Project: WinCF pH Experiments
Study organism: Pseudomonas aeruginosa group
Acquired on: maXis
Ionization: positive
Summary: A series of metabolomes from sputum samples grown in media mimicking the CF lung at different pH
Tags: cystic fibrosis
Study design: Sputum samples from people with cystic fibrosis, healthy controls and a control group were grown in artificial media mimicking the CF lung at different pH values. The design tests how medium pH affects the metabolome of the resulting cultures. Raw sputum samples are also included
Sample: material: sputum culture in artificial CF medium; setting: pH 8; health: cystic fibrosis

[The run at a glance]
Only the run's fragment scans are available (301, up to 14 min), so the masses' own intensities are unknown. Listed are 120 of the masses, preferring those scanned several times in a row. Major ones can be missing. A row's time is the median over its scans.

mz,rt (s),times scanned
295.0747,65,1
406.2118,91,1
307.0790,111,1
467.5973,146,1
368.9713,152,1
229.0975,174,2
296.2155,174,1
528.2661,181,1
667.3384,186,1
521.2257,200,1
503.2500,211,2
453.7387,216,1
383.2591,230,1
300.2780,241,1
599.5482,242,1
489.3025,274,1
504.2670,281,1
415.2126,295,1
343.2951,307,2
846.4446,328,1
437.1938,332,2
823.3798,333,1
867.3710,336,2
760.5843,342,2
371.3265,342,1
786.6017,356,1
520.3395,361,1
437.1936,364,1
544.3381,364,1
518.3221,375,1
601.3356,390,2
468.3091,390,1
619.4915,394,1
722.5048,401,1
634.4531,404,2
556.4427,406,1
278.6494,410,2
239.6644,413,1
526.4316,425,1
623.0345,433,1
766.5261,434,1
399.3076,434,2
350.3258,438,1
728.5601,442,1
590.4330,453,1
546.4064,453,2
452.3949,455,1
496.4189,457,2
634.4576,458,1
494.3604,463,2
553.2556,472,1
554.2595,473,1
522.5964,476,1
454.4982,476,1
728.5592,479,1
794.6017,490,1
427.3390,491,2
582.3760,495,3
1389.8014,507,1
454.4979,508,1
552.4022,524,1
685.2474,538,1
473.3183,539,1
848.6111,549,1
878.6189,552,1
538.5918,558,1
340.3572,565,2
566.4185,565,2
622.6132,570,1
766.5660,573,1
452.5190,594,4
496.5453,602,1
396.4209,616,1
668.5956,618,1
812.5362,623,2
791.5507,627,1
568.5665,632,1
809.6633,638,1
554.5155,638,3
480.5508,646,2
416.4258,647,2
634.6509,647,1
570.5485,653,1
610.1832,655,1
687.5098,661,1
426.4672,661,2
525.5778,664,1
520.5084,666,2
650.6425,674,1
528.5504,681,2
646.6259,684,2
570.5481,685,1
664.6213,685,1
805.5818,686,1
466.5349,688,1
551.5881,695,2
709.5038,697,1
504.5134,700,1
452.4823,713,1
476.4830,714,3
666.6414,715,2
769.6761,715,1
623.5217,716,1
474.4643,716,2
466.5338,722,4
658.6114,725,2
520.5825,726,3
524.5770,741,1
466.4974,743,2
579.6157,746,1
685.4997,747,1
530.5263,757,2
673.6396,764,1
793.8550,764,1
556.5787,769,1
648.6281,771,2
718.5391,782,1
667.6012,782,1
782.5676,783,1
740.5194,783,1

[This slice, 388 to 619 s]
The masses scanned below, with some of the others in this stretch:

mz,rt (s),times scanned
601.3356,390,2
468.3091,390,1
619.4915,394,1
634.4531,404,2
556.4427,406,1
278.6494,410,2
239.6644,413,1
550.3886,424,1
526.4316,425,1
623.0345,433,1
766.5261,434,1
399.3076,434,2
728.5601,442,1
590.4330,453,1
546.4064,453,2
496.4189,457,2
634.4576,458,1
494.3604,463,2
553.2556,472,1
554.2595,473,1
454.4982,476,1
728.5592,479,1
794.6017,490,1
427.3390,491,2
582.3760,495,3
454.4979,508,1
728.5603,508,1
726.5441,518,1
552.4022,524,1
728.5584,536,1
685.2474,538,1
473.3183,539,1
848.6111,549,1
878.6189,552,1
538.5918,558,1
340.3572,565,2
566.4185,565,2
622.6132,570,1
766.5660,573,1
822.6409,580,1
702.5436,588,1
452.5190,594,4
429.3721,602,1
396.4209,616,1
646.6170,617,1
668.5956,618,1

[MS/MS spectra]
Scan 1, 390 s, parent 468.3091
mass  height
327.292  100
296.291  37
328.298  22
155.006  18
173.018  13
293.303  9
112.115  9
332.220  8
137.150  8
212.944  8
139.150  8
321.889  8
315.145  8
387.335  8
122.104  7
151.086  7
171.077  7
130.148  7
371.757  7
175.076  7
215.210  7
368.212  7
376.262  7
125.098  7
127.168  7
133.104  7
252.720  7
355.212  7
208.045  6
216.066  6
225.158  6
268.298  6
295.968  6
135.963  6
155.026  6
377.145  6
Level 3: LPE 17:0 | C22H46NO7P | [M+H]+.
Assigned peaks:
376.262 = C19H39NO4P+
175.076 = C11H11O2+
171.077 = C5H16O4P+

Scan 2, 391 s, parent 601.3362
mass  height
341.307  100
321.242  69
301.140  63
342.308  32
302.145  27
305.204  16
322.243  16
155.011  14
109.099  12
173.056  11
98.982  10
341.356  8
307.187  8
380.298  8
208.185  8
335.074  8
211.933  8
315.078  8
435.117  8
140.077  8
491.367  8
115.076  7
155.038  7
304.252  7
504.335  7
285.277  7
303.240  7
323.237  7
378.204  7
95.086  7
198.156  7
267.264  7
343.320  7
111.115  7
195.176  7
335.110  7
Tentatively the lipid LPI 18:0 (C27H53O12P, [M+H]+).
Assigned peaks:
343.320 = C21H43O3+
341.307 = C21H41O3+
335.110 = C10H24O10P+
335.074 = C9H20O11P+
323.237 = C23H31O+
321.242 = C20H33O3+
315.078 = C17H16O4P+
301.140 = C11H26O7P+
285.277 = C18H37O2+
173.056 = C4H14O5P+
155.011 = C3H8O5P+
95.086 = C7H11+

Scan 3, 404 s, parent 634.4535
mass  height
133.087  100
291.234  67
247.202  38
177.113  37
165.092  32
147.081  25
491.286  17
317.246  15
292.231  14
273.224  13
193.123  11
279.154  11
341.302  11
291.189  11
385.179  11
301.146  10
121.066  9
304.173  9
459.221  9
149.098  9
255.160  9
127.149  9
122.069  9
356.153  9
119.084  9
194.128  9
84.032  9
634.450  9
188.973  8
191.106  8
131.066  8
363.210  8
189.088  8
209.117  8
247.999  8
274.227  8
Tentatively Nonoxynol-9, CCCCCCCCCc1ccc(OCCOCCOCCOCCOCCOCCOCCOCCOCCO)cc1 (C33H60O10, [M+NH4]+). Likely class: Phenol ethers.
Candidates for C33H60O10 [M+NH4]+, with the chance of each:
Nonoxynol-9, CCCCCCCCCc1ccc(OCCOCCOCCOCCOCCOCCOCCOCCOCCO)cc1: 0.62
CCCCCCCCCc1ccccc1OCCOCCOCCOCCOCCOCCOCCOCCOCCO: 0.03
not listed: 0.35
Assigned peaks:
634.450 = C33H64NO10+ precursor
491.286 = C24H43O10+
356.153 = C13H26NO10+
341.302 = C21H41O3+
317.246 = C21H33O2+
255.160 = C14H23O4+
209.117 = C12H17O3+
193.123 = C12H17O2+
191.106 = C12H15O2+
177.113 = C8H17O4+
165.092 = C10H13O2+
147.081 = C10H11O+
133.087 = C6H13O3+
127.149 = C9H19+

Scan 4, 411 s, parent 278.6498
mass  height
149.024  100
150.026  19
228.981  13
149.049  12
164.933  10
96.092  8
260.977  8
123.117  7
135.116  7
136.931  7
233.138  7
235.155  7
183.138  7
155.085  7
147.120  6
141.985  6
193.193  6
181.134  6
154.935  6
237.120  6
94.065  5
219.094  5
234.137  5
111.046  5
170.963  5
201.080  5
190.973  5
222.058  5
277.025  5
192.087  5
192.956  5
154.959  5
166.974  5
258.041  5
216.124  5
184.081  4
Unknown.

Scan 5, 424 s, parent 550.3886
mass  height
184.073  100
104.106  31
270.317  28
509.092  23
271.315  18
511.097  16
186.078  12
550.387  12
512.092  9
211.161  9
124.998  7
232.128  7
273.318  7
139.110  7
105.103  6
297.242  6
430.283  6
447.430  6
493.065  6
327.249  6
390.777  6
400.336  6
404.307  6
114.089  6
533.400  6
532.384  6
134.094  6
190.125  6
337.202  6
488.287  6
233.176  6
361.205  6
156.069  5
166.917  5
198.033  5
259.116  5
LPC 20:1, C28H56NO7P, [M+H]+; lysophosphatidylcholine by its class-specific fragments.
Assigned peaks:
550.387 = C28H57NO7P+ precursor
297.242 = C18H33O3+
270.317 = C18H40N+
184.073 = C5H15NO4P+
104.106 = C5H14NO+

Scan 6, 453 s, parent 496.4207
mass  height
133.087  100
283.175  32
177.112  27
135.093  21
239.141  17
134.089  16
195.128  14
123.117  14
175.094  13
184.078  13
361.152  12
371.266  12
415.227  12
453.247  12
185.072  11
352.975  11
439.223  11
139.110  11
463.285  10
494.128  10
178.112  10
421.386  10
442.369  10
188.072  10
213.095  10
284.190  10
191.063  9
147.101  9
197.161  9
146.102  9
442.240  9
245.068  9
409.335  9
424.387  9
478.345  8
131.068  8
Best ion formula, uncertain: C26H58NO7+.

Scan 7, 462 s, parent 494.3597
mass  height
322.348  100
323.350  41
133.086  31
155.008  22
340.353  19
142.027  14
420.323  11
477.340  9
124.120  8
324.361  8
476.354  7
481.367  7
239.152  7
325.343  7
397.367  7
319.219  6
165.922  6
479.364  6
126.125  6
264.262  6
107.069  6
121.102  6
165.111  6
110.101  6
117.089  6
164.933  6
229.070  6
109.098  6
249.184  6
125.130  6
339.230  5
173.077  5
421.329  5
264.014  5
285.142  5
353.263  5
Ion formula C25H53NO6P+; adduct and structure open.
Assigned peaks:
420.323 = C22H47NO4P+
397.367 = C25H49O3+
339.230 = C16H36O5P+
324.361 = C22H46N+
322.348 = C22H44N+
249.184 = C16H25O2+

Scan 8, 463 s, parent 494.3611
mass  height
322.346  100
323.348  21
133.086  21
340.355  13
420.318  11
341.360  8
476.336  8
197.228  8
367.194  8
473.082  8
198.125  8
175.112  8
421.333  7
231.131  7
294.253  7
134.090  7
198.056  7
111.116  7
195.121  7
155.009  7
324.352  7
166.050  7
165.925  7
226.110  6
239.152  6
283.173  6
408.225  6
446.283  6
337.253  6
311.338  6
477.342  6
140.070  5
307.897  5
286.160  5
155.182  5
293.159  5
Likely the lipid LPE O-20:1 (C25H52NO6P, [M+H]+).
Assigned peaks:
340.355 = C22H46NO+
322.346 = C22H44N+
198.125 = C7H21NO3P+
175.112 = C12H15O+
166.050 = C8H8NO3+
140.070 = C7H10NO2+
111.116 = C8H15+

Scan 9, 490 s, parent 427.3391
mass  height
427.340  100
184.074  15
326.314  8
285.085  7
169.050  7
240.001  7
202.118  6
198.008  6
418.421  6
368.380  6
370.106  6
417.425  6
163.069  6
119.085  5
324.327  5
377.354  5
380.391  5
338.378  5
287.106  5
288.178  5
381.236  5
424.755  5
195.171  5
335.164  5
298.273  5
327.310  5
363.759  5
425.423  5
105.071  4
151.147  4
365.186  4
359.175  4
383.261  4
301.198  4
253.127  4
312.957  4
Small ions: 119.085 C9H11+, 105.071 C8H9+.

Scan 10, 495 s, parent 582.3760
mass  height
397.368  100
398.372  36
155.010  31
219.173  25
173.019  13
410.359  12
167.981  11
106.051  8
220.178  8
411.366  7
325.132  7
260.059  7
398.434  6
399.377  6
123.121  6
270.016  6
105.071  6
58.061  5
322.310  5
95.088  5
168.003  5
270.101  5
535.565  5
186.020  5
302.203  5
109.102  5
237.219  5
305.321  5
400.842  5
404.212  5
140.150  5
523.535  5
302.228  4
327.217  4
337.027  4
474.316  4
Best ion formula, uncertain: C28H57NO9P+. Likely class: Glycerophospholipids.
Assigned peaks:
474.316 = C21H49NO8P+
398.434 = C26H56NO+
397.368 = C25H49O3+
327.217 = C18H31O5+
322.310 = C21H40NO+
305.321 = C22H41+
219.173 = C15H23O+
155.010 = C3H8O5P+

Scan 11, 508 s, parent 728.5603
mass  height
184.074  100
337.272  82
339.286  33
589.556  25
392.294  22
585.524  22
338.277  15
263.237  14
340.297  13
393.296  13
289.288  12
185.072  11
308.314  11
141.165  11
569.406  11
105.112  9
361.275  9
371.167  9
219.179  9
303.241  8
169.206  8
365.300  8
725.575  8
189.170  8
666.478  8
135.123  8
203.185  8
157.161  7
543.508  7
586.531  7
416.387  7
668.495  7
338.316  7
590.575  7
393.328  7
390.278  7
Best ion formula, uncertain: C41H79NO7P+.
Assigned peaks:
589.556 = C39H73O3+
586.531 = C35H73NO3P+
585.524 = C39H69O3+
416.387 = C28H50NO+
361.275 = C23H37O3+
337.272 = C21H37O3+
289.288 = C21H37+
263.237 = C18H31O+
184.074 = C5H15NO4P+

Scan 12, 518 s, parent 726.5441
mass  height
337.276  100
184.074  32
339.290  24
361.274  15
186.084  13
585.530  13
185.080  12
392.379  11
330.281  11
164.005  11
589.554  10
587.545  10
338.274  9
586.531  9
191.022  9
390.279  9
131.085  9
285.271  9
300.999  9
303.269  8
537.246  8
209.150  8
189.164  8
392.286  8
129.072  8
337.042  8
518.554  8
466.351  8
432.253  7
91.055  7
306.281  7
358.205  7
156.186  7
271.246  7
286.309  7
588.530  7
Ion formula C41H77NO7P+; adduct and structure open.
Assigned peaks:
589.554 = C39H73O3+
586.531 = C35H73NO3P+
432.253 = C21H39NO6P+
361.274 = C23H37O3+
339.290 = C21H39O3+
330.281 = C22H36NO+
303.269 = C21H35O+
286.309 = C18H40NO+
189.164 = C14H21+
185.080 = C9H13O4+
184.074 = C5H15NO4P+
131.085 = C10H11+

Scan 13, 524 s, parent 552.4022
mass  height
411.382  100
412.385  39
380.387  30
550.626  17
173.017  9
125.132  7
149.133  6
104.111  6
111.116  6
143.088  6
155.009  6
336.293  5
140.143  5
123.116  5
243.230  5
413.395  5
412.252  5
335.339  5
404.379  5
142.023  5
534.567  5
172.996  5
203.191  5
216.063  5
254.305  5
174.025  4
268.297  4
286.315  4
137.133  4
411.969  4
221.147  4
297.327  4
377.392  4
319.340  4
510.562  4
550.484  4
Lipid: LPE 23:0 (C28H58NO7P, [M+H]+).
Assigned peaks:
411.382 = C26H51O3+
380.387 = C25H50NO+
216.063 = C5H15NO6P+
155.009 = C3H8O5P+
149.133 = C11H17+
140.143 = C9H18N+
125.132 = C9H17+
123.116 = C9H15+

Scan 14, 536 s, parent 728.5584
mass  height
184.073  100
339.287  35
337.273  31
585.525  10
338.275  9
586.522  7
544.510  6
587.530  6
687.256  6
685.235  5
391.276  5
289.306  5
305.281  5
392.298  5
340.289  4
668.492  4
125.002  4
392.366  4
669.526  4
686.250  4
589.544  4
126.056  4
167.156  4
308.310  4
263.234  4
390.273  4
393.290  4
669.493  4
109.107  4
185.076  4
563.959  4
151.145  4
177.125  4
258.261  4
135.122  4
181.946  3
Ion formula C41H79NO7P+; adduct and structure open.
Assigned peaks:
586.522 = C38H68NO3+
585.525 = C39H69O3+
544.510 = C36H66NO2+
339.287 = C21H39O3+
337.273 = C21H37O3+
184.073 = C5H15NO4P+

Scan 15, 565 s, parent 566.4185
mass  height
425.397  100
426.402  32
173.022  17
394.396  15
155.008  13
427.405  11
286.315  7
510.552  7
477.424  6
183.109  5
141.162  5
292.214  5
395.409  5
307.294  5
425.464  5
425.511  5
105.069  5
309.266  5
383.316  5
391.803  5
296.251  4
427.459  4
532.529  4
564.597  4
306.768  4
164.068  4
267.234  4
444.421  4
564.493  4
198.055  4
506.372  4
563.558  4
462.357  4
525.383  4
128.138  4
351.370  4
Lipid: LPE 24:0 (C29H60NO7P, [M+H]+).
Assigned peaks:
425.397 = C27H53O3+
383.316 = C23H43O4+
105.069 = C8H9+

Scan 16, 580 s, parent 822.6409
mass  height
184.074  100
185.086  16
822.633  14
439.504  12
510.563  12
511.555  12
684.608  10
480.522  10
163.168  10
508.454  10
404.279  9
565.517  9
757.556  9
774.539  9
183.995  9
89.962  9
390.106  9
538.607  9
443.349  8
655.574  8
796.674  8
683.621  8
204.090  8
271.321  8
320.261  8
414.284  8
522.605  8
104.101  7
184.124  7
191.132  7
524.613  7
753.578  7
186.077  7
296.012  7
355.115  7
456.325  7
[M+H]+ of PC O-40:5, C48H88NO7P (rule-based lipid annotation).
Assigned peaks:
822.633 = C48H89NO7P+ precursor
753.578 = C44H82O7P+
565.517 = C36H69O4+
510.563 = C34H72NO+
456.325 = C25H47NO4P+
443.349 = C29H47O3+
404.279 = C24H38NO4+
184.074 = C5H15NO4P+

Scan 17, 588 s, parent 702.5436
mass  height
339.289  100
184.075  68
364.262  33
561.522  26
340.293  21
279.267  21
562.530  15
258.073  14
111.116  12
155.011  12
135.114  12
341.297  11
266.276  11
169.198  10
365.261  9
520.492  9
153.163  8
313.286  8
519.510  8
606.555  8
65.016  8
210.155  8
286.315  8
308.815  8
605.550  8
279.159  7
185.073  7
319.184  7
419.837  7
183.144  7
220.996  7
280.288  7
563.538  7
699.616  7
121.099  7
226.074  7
Ion formula C39H77NO7P+; adduct and structure open.
Assigned peaks:
605.550 = C39H73O4+
563.538 = C37H71O3+
562.530 = C33H73NO3P+
561.522 = C37H69O3+
519.510 = C35H67O2+
339.289 = C21H39O3+
279.267 = C19H35O+
279.159 = C16H23O4+
258.073 = C7H17NO7P+
184.075 = C12H10NO+
155.011 = C3H8O5P+
153.163 = C11H21+
111.116 = C8H15+

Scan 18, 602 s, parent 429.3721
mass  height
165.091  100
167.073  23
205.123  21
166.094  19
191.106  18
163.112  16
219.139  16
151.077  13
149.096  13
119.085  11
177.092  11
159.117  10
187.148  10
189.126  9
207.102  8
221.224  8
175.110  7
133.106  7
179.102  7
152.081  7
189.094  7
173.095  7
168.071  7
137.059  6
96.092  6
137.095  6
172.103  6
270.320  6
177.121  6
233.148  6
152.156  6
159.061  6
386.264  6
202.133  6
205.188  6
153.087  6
Ion formula C29H49O2+; adduct and structure open.
Assigned peaks:
219.139 = C14H19O2+
191.106 = C12H15O2+
189.126 = C13H17O+
187.148 = C14H19+
177.092 = C11H13O2+
173.095 = C12H13O+
165.091 = C10H13O2+
163.112 = C11H15O+
159.117 = C12H15+
149.096 = C10H13O+
137.095 = C9H13O+
137.059 = C8H9O2+
119.085 = C9H11+

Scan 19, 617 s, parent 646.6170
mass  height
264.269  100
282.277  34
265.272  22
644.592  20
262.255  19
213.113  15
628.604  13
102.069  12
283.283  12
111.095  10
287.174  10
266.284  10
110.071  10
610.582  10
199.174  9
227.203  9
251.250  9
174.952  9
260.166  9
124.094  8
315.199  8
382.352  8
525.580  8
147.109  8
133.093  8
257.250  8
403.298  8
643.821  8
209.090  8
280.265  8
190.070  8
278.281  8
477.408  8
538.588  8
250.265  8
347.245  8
Fragments are those of a ceramide. Mass fits Cer 18:1;O2/24:2, C42H79NO3, as [M+H]+.
Assigned peaks:
628.604 = C42H78NO2+
538.588 = C36H76NO+
280.265 = C18H34NO+
266.284 = C18H36N+
264.269 = C18H34N+

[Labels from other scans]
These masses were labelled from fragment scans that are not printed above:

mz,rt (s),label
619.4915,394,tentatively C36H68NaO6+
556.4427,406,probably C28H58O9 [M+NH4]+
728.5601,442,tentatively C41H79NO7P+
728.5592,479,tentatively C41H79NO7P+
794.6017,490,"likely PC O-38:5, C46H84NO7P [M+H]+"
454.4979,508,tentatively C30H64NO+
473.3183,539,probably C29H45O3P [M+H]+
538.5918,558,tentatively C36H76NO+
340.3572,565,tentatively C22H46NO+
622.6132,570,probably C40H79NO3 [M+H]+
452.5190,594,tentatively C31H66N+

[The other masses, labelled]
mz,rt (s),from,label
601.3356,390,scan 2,"tentatively LPI 18:0, C27H53O12P [M+H]+"
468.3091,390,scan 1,"LPE 17:0, C22H46NO7P [M+H]+"
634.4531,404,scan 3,"tentatively Nonoxynol-9, C33H60O10 [M+NH4]+, usually a lab contaminant"
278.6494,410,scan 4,unknown
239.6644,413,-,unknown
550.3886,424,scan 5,"LPC 20:1, C28H56NO7P [M+H]+"
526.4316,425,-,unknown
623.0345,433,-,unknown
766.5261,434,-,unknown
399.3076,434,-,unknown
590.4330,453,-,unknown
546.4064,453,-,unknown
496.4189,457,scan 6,tentatively C26H58NO7+
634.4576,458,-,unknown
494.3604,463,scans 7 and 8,"likely LPE O-20:1, C25H52NO6P [M+H]+"
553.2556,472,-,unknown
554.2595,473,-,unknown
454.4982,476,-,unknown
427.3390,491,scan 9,unknown
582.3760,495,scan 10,tentatively C28H57NO9P+
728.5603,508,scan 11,tentatively C41H79NO7P+
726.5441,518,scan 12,C41H77NO7P+
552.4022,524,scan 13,"LPE 23:0, C28H58NO7P [M+H]+"
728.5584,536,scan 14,C41H79NO7P+
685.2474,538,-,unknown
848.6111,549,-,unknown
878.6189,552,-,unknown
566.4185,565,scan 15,"LPE 24:0, C29H60NO7P [M+H]+"
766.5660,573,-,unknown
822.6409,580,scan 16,"PC O-40:5, C48H88NO7P [M+H]+"
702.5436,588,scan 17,C39H77NO7P+
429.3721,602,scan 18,C29H49O2+
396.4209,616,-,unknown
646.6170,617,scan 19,"Cer 18:1;O2/24:2, C42H79NO3 [M+H]+"
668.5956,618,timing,probably [M+Na]+ of the molecule that gives 646.6170 (Cer 18:1;O2/24:2)

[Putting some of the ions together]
- At 617 s, 2 masses probably come from one molecule, Cer 18:1;O2/24:2 (C42H79NO3): 646.6170 [M+H]+ and 668.5956 [M+Na]+.